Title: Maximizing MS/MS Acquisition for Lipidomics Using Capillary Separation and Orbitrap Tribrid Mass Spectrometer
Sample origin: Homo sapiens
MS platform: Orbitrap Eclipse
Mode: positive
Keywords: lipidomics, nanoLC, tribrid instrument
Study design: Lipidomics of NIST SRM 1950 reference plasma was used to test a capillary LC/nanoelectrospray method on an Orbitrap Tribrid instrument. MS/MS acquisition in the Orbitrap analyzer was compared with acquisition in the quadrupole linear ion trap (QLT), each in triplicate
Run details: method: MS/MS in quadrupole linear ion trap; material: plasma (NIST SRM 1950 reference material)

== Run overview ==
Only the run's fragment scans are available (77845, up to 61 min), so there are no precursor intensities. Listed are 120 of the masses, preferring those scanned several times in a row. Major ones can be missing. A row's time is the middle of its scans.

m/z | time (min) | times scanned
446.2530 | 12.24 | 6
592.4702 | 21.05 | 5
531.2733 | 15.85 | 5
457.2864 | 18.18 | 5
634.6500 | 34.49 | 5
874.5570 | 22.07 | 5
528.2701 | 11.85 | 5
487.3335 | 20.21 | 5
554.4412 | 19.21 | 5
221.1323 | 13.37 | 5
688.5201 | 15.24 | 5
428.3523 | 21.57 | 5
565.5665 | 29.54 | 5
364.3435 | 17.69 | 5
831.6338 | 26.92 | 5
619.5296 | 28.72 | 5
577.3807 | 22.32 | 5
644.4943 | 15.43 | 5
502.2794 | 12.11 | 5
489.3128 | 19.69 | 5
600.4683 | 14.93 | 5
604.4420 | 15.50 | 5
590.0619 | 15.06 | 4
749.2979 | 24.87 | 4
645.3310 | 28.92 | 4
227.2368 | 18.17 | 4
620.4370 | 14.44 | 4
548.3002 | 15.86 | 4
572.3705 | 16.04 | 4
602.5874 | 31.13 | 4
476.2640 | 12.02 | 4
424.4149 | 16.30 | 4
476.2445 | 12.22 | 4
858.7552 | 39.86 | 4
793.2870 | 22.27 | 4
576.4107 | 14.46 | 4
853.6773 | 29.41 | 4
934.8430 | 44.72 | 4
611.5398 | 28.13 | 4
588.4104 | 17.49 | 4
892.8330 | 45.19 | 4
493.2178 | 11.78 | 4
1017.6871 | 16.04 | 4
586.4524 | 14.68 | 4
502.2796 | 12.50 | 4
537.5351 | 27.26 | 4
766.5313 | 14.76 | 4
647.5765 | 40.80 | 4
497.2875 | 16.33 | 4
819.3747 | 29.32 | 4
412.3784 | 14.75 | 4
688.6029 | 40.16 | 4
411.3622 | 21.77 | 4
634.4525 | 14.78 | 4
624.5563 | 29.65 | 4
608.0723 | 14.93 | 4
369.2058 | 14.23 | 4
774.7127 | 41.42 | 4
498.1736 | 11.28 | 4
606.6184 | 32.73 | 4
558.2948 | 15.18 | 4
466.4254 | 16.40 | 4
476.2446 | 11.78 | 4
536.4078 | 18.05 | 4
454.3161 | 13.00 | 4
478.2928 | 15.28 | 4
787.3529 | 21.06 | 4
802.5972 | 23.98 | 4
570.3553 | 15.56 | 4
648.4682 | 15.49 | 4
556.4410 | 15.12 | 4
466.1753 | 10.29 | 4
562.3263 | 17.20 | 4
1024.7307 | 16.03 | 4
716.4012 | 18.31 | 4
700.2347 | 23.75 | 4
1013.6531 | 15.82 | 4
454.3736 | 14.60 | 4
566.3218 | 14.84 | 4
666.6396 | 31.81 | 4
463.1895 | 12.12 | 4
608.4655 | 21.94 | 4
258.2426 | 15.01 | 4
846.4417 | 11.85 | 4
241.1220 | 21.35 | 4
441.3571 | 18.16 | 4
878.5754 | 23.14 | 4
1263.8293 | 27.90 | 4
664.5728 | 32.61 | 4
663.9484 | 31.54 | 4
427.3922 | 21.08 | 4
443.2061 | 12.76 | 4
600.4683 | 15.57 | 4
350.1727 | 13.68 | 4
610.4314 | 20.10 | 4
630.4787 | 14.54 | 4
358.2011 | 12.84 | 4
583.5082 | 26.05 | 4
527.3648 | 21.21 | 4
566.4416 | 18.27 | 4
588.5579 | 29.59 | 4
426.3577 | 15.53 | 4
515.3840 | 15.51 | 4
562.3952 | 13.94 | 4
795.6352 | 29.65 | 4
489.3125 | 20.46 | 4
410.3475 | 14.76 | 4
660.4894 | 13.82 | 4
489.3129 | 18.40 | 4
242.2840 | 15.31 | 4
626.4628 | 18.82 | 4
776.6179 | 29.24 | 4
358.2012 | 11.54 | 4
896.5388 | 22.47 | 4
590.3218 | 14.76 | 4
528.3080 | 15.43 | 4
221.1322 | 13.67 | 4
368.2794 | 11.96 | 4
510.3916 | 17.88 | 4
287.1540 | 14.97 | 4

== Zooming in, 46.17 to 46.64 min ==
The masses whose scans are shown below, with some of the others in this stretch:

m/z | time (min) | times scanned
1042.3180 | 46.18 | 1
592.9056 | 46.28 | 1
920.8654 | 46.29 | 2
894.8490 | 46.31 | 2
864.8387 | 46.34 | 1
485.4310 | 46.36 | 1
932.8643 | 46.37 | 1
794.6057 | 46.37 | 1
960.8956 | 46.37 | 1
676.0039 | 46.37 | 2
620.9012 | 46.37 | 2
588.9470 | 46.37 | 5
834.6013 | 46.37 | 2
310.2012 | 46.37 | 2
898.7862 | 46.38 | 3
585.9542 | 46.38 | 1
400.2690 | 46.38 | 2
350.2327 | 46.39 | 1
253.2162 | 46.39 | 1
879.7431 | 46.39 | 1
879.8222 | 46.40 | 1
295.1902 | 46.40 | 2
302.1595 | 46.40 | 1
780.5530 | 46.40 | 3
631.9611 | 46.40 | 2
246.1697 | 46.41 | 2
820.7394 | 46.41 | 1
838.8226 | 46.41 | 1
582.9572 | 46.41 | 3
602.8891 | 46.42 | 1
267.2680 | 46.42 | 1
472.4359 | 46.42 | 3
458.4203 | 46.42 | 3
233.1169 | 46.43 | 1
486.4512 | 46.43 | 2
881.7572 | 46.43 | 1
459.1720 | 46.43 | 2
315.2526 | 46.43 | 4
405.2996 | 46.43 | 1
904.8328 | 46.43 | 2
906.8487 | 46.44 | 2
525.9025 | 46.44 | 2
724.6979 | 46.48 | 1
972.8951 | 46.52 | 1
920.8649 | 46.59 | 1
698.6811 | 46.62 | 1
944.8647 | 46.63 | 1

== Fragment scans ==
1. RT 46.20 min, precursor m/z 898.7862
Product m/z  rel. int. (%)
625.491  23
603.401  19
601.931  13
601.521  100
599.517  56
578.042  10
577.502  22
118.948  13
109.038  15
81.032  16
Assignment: The ion is C57H104NO6+.

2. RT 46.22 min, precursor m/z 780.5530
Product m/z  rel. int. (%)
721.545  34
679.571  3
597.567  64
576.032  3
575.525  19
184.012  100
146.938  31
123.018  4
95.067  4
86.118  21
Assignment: Tentatively the lipid PC 36:5 (C44H78NO8P, [M+H]+). This scan alone may not settle the call. Estimated probability 0.68.

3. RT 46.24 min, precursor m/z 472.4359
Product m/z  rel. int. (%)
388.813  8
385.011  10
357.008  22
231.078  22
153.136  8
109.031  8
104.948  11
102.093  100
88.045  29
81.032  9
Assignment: Tentative composition C28H58NO4+. This scan alone may not settle the call. Much of the strong signal is not assigned to this ion.

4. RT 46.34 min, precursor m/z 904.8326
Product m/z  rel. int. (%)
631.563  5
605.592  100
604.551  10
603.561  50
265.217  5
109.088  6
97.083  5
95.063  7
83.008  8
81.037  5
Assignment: Tentative composition C57H110NO6+.

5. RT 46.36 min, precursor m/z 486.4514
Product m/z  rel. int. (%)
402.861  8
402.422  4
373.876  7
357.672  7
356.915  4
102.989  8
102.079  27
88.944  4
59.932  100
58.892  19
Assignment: Tentative composition C29H60NO4+. Much of the strong signal is not assigned to this ion.

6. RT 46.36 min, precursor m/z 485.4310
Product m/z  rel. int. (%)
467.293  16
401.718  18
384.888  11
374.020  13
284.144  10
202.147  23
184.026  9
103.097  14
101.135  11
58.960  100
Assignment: No confident match or formula.

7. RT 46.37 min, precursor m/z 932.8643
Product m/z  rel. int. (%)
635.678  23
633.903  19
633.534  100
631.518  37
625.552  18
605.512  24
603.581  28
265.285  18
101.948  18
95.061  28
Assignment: Tentative composition C59H114NO6+. Much of the strong signal is not assigned to this ion.

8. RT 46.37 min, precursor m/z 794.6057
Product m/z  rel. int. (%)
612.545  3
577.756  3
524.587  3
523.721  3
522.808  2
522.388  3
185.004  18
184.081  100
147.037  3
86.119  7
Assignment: Tentative composition C46H85NO7P+.

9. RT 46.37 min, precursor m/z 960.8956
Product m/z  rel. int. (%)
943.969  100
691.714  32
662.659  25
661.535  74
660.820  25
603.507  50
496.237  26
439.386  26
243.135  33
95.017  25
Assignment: Tentative composition C61H118NO6+. Much of the strong signal is not assigned to this ion.

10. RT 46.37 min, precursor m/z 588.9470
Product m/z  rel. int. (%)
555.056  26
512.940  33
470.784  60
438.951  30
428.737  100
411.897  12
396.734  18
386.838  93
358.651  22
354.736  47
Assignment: Likely inorganic or metal-containing ion. Estimated probability 0.65.

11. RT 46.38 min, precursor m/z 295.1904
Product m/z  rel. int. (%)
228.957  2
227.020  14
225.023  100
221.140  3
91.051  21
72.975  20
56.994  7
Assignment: Likely siloxane background ion. This scan alone may not settle the call. Estimated probability 0.93.

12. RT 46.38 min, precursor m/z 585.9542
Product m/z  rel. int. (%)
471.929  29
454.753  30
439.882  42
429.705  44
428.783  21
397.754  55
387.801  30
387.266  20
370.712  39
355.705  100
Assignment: Likely inorganic or metal-containing ion. Estimated probability 0.65.

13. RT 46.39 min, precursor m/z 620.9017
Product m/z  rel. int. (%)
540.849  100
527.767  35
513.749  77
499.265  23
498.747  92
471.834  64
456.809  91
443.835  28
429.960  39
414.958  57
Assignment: Likely inorganic or metal-containing ion. Estimated probability 0.65.

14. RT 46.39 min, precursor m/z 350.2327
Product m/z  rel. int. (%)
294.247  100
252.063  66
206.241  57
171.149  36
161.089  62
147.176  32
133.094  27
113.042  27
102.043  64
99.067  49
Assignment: Tentative composition C20H32NO4+. Much of the strong signal is not assigned to this ion.

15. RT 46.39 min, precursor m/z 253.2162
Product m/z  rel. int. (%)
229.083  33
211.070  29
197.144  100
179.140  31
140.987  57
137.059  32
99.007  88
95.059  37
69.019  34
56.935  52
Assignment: Not annotated.

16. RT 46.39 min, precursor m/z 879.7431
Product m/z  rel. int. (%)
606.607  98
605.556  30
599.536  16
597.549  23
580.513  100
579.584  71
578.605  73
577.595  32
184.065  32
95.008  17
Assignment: Tentative composition C57H99O6+.

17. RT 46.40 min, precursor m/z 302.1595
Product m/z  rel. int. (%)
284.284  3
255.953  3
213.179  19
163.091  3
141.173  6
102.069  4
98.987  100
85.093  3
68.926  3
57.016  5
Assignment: The ion is C14H24NO6+. This scan alone may not settle the call. Much of the strong signal is not assigned to this ion.

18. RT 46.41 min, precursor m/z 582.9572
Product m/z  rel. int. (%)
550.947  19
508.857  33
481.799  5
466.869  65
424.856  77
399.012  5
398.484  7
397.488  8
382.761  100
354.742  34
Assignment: Likely inorganic or metal-containing ion. Estimated probability 0.65.

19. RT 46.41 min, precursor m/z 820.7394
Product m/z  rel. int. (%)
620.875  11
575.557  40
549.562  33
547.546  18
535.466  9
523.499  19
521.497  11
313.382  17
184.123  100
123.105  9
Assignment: Tentative composition C51H98NO6+.

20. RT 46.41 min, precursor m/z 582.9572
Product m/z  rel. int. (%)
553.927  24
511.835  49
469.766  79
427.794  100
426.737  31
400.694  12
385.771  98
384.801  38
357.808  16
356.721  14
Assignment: Likely inorganic or metal-containing ion. Estimated probability 0.65.

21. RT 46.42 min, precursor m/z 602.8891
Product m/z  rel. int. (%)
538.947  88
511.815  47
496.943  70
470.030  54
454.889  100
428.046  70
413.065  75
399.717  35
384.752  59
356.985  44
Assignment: Likely inorganic or metal-containing ion. Estimated probability 0.65.

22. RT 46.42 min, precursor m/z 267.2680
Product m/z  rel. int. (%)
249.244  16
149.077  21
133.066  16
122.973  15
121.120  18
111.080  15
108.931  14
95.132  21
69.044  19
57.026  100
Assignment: No annotation.

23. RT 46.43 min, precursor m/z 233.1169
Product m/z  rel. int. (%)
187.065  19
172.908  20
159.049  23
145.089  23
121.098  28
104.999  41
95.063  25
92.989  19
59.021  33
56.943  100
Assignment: Unassigned.

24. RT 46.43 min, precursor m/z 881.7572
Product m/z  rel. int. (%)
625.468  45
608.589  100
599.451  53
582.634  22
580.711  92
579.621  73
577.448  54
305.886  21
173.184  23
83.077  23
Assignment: Tentative composition C55H102NaO6+. Another ion of the same compound would help confirm this.

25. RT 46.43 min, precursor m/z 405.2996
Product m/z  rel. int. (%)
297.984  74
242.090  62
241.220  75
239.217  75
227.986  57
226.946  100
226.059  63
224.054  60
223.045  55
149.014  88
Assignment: Unassigned.

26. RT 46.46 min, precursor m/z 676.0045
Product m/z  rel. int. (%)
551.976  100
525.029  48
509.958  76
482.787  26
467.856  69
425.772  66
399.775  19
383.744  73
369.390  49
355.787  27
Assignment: Likely inorganic or metal-containing ion. Estimated probability 0.65.

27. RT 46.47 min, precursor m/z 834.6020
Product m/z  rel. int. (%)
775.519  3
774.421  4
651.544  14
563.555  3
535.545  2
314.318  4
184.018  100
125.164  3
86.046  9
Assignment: The ion is C48H85NO8P+. This scan alone may not settle the call. Much of the strong signal is not assigned to this ion.

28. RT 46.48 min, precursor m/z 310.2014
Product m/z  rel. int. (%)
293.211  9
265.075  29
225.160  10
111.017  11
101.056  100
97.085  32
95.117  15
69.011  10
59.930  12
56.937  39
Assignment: Tentative composition C17H28NO4+. Much of the strong signal is not assigned to this ion.

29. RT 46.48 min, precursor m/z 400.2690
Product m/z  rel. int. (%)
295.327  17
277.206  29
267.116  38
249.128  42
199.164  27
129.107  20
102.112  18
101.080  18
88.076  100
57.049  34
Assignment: Tentative composition C21H38NO6+. Much of the strong signal is not assigned to this ion.

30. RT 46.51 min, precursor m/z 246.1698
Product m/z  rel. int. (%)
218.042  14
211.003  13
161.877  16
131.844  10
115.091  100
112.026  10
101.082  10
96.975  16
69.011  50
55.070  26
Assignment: Tentative composition C12H24NO4+. Much of the strong signal is not assigned to this ion.

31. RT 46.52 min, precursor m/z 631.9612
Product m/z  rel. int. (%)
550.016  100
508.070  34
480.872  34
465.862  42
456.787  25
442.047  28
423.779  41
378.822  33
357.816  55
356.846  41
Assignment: Likely inorganic or metal-containing ion. Estimated probability 0.65.

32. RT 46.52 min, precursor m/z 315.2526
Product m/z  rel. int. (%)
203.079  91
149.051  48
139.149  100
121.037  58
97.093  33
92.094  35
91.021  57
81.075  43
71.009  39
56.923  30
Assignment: The ion is C18H35O4+. This scan alone may not settle the call. Much of the strong signal is not assigned to this ion.

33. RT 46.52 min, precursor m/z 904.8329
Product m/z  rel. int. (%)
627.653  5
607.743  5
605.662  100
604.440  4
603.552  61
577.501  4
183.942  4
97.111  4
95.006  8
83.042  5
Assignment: Tentative composition C57H110NO6+.

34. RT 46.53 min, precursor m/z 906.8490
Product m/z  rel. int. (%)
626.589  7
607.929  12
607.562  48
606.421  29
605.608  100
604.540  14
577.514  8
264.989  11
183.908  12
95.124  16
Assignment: The ion is C57H112NO6+. Estimated probability 0.97.
Fragment ions: 607.562: C39H75O4+; 604.540: C39H72O4+•

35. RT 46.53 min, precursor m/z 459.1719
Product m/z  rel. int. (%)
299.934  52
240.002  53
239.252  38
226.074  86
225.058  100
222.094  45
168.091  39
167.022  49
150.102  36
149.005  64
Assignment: Unassigned.

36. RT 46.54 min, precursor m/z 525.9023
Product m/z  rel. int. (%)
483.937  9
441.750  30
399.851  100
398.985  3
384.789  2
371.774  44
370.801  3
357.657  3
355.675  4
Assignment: Likely inorganic or metal-containing ion. Estimated probability 0.65.

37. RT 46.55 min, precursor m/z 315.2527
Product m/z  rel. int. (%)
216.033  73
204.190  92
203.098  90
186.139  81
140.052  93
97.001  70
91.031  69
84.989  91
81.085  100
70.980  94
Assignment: Tentative composition C18H35O4+. This scan alone may not settle the call. Much of the strong signal is not assigned to this ion.

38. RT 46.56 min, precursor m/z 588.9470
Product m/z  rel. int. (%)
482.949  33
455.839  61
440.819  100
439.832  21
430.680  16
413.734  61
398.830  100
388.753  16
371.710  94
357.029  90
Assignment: Likely inorganic or metal-containing ion. Estimated probability 0.65.

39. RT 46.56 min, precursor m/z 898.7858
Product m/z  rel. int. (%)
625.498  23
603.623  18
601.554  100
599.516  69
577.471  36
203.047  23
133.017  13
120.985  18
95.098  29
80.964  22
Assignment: Tentative composition C57H104NO6+.

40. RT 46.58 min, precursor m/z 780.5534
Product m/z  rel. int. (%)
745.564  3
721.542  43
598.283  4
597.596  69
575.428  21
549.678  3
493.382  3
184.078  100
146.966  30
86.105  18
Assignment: The ion is C44H79NO8P+.

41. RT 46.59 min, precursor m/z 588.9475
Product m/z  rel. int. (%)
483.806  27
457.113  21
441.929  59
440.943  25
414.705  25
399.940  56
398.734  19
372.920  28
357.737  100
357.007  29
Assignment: Likely inorganic or metal-containing ion. This scan alone may not settle the call. Estimated probability 0.78.

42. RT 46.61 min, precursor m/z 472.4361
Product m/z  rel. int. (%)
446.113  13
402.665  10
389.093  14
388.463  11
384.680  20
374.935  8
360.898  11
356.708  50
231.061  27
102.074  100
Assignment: Tentative composition C28H58NO4+. This scan alone may not settle the call. Much of the strong signal is not assigned to this ion.

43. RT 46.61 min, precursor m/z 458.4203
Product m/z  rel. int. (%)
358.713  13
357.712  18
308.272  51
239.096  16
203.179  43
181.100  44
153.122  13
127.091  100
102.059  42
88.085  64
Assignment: Tentative composition C27H56NO4+. This scan alone may not settle the call. Much of the strong signal is not assigned to this ion.

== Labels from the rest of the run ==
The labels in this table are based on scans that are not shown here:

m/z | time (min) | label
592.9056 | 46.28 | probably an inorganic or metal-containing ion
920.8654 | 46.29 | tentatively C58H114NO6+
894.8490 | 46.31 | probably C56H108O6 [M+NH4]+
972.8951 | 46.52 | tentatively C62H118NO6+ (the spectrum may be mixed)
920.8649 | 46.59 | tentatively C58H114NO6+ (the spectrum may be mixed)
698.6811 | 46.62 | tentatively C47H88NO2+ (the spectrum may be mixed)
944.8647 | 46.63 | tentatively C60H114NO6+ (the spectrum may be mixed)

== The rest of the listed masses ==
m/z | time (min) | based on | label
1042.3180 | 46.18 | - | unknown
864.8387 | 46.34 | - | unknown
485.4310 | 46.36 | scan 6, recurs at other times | unknown (perhaps background, or a peak's tail)
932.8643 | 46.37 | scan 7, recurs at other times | tentatively C59H114NO6+ (the spectrum may be mixed) (perhaps background, or a peak's tail)
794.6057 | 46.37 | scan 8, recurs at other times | tentatively C46H85NO7P+ (perhaps background, or a peak's tail)
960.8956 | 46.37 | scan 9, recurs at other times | tentatively C61H118NO6+ (the spectrum may be mixed) (perhaps background, or a peak's tail)
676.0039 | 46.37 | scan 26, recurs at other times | probably an inorganic or metal-containing ion (perhaps background, or a peak's tail)
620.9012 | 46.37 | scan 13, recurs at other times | probably an inorganic or metal-containing ion (perhaps background, or a peak's tail)
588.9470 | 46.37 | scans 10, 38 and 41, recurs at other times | probably an inorganic or metal-containing ion (perhaps background, or a peak's tail)
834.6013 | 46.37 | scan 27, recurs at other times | probably C48H85NO8P+ (the spectrum may be mixed) (perhaps background, or a peak's tail)
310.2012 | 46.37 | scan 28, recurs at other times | tentatively C17H28NO4+ (the spectrum may be mixed) (perhaps background, or a peak's tail)
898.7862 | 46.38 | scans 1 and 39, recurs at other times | probably C57H104NO6+ (perhaps background, or a peak's tail)
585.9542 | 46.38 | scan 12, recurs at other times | probably an inorganic or metal-containing ion (perhaps background, or a peak's tail)
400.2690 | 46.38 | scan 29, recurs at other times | tentatively C21H38NO6+ (the spectrum may be mixed) (perhaps background, or a peak's tail)
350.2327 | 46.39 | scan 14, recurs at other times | tentatively C20H32NO4+ (the spectrum may be mixed) (perhaps background, or a peak's tail)
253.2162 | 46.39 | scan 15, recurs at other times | unknown (perhaps background, or a peak's tail)
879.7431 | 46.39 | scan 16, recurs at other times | tentatively C57H99O6+ (perhaps background, or a peak's tail)
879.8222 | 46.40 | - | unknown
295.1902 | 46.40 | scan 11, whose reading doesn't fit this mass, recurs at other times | unknown (perhaps background, or a peak's tail)
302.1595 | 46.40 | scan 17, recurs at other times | probably C14H24NO6+ (the spectrum may be mixed) (perhaps background, or a peak's tail)
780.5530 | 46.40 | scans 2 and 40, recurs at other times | tentatively PC 36:5, C44H78NO8P [M+H]+ (perhaps background, or a peak's tail)
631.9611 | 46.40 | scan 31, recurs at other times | probably an inorganic or metal-containing ion (perhaps background, or a peak's tail)
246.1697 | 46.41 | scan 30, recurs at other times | tentatively C12H24NO4+ (the spectrum may be mixed) (perhaps background, or a peak's tail)
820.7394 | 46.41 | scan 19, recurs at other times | tentatively C51H98NO6+ (perhaps background, or a peak's tail)
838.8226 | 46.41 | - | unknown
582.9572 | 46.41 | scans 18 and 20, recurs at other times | probably an inorganic or metal-containing ion (perhaps background, or a peak's tail)
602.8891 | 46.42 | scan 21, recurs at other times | probably an inorganic or metal-containing ion (perhaps background, or a peak's tail)
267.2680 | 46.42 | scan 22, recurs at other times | unknown (perhaps background, or a peak's tail)
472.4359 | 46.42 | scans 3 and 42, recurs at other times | tentatively C28H58NO4+ (the spectrum may be mixed) (perhaps background, or a peak's tail)
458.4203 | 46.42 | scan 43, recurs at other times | tentatively C27H56NO4+ (the spectrum may be mixed) (perhaps background, or a peak's tail)
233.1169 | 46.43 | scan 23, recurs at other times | unknown (perhaps background, or a peak's tail)
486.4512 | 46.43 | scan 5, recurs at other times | tentatively C29H60NO4+ (the spectrum may be mixed) (perhaps background, or a peak's tail)
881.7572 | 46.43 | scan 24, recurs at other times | tentatively C55H102NaO6+ (perhaps background, or a peak's tail)
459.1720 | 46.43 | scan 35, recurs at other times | unknown (perhaps background, or a peak's tail)
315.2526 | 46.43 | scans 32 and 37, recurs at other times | probably C18H35O4+ (the spectrum may be mixed) (perhaps background, or a peak's tail)
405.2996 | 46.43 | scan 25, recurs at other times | unknown (perhaps background, or a peak's tail)
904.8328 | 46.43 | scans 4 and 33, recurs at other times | tentatively C57H110NO6+ (perhaps background, or a peak's tail)
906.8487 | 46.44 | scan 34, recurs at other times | C57H112NO6+ (perhaps background, or a peak's tail)
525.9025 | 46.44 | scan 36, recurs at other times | probably an inorganic or metal-containing ion (perhaps background, or a peak's tail)
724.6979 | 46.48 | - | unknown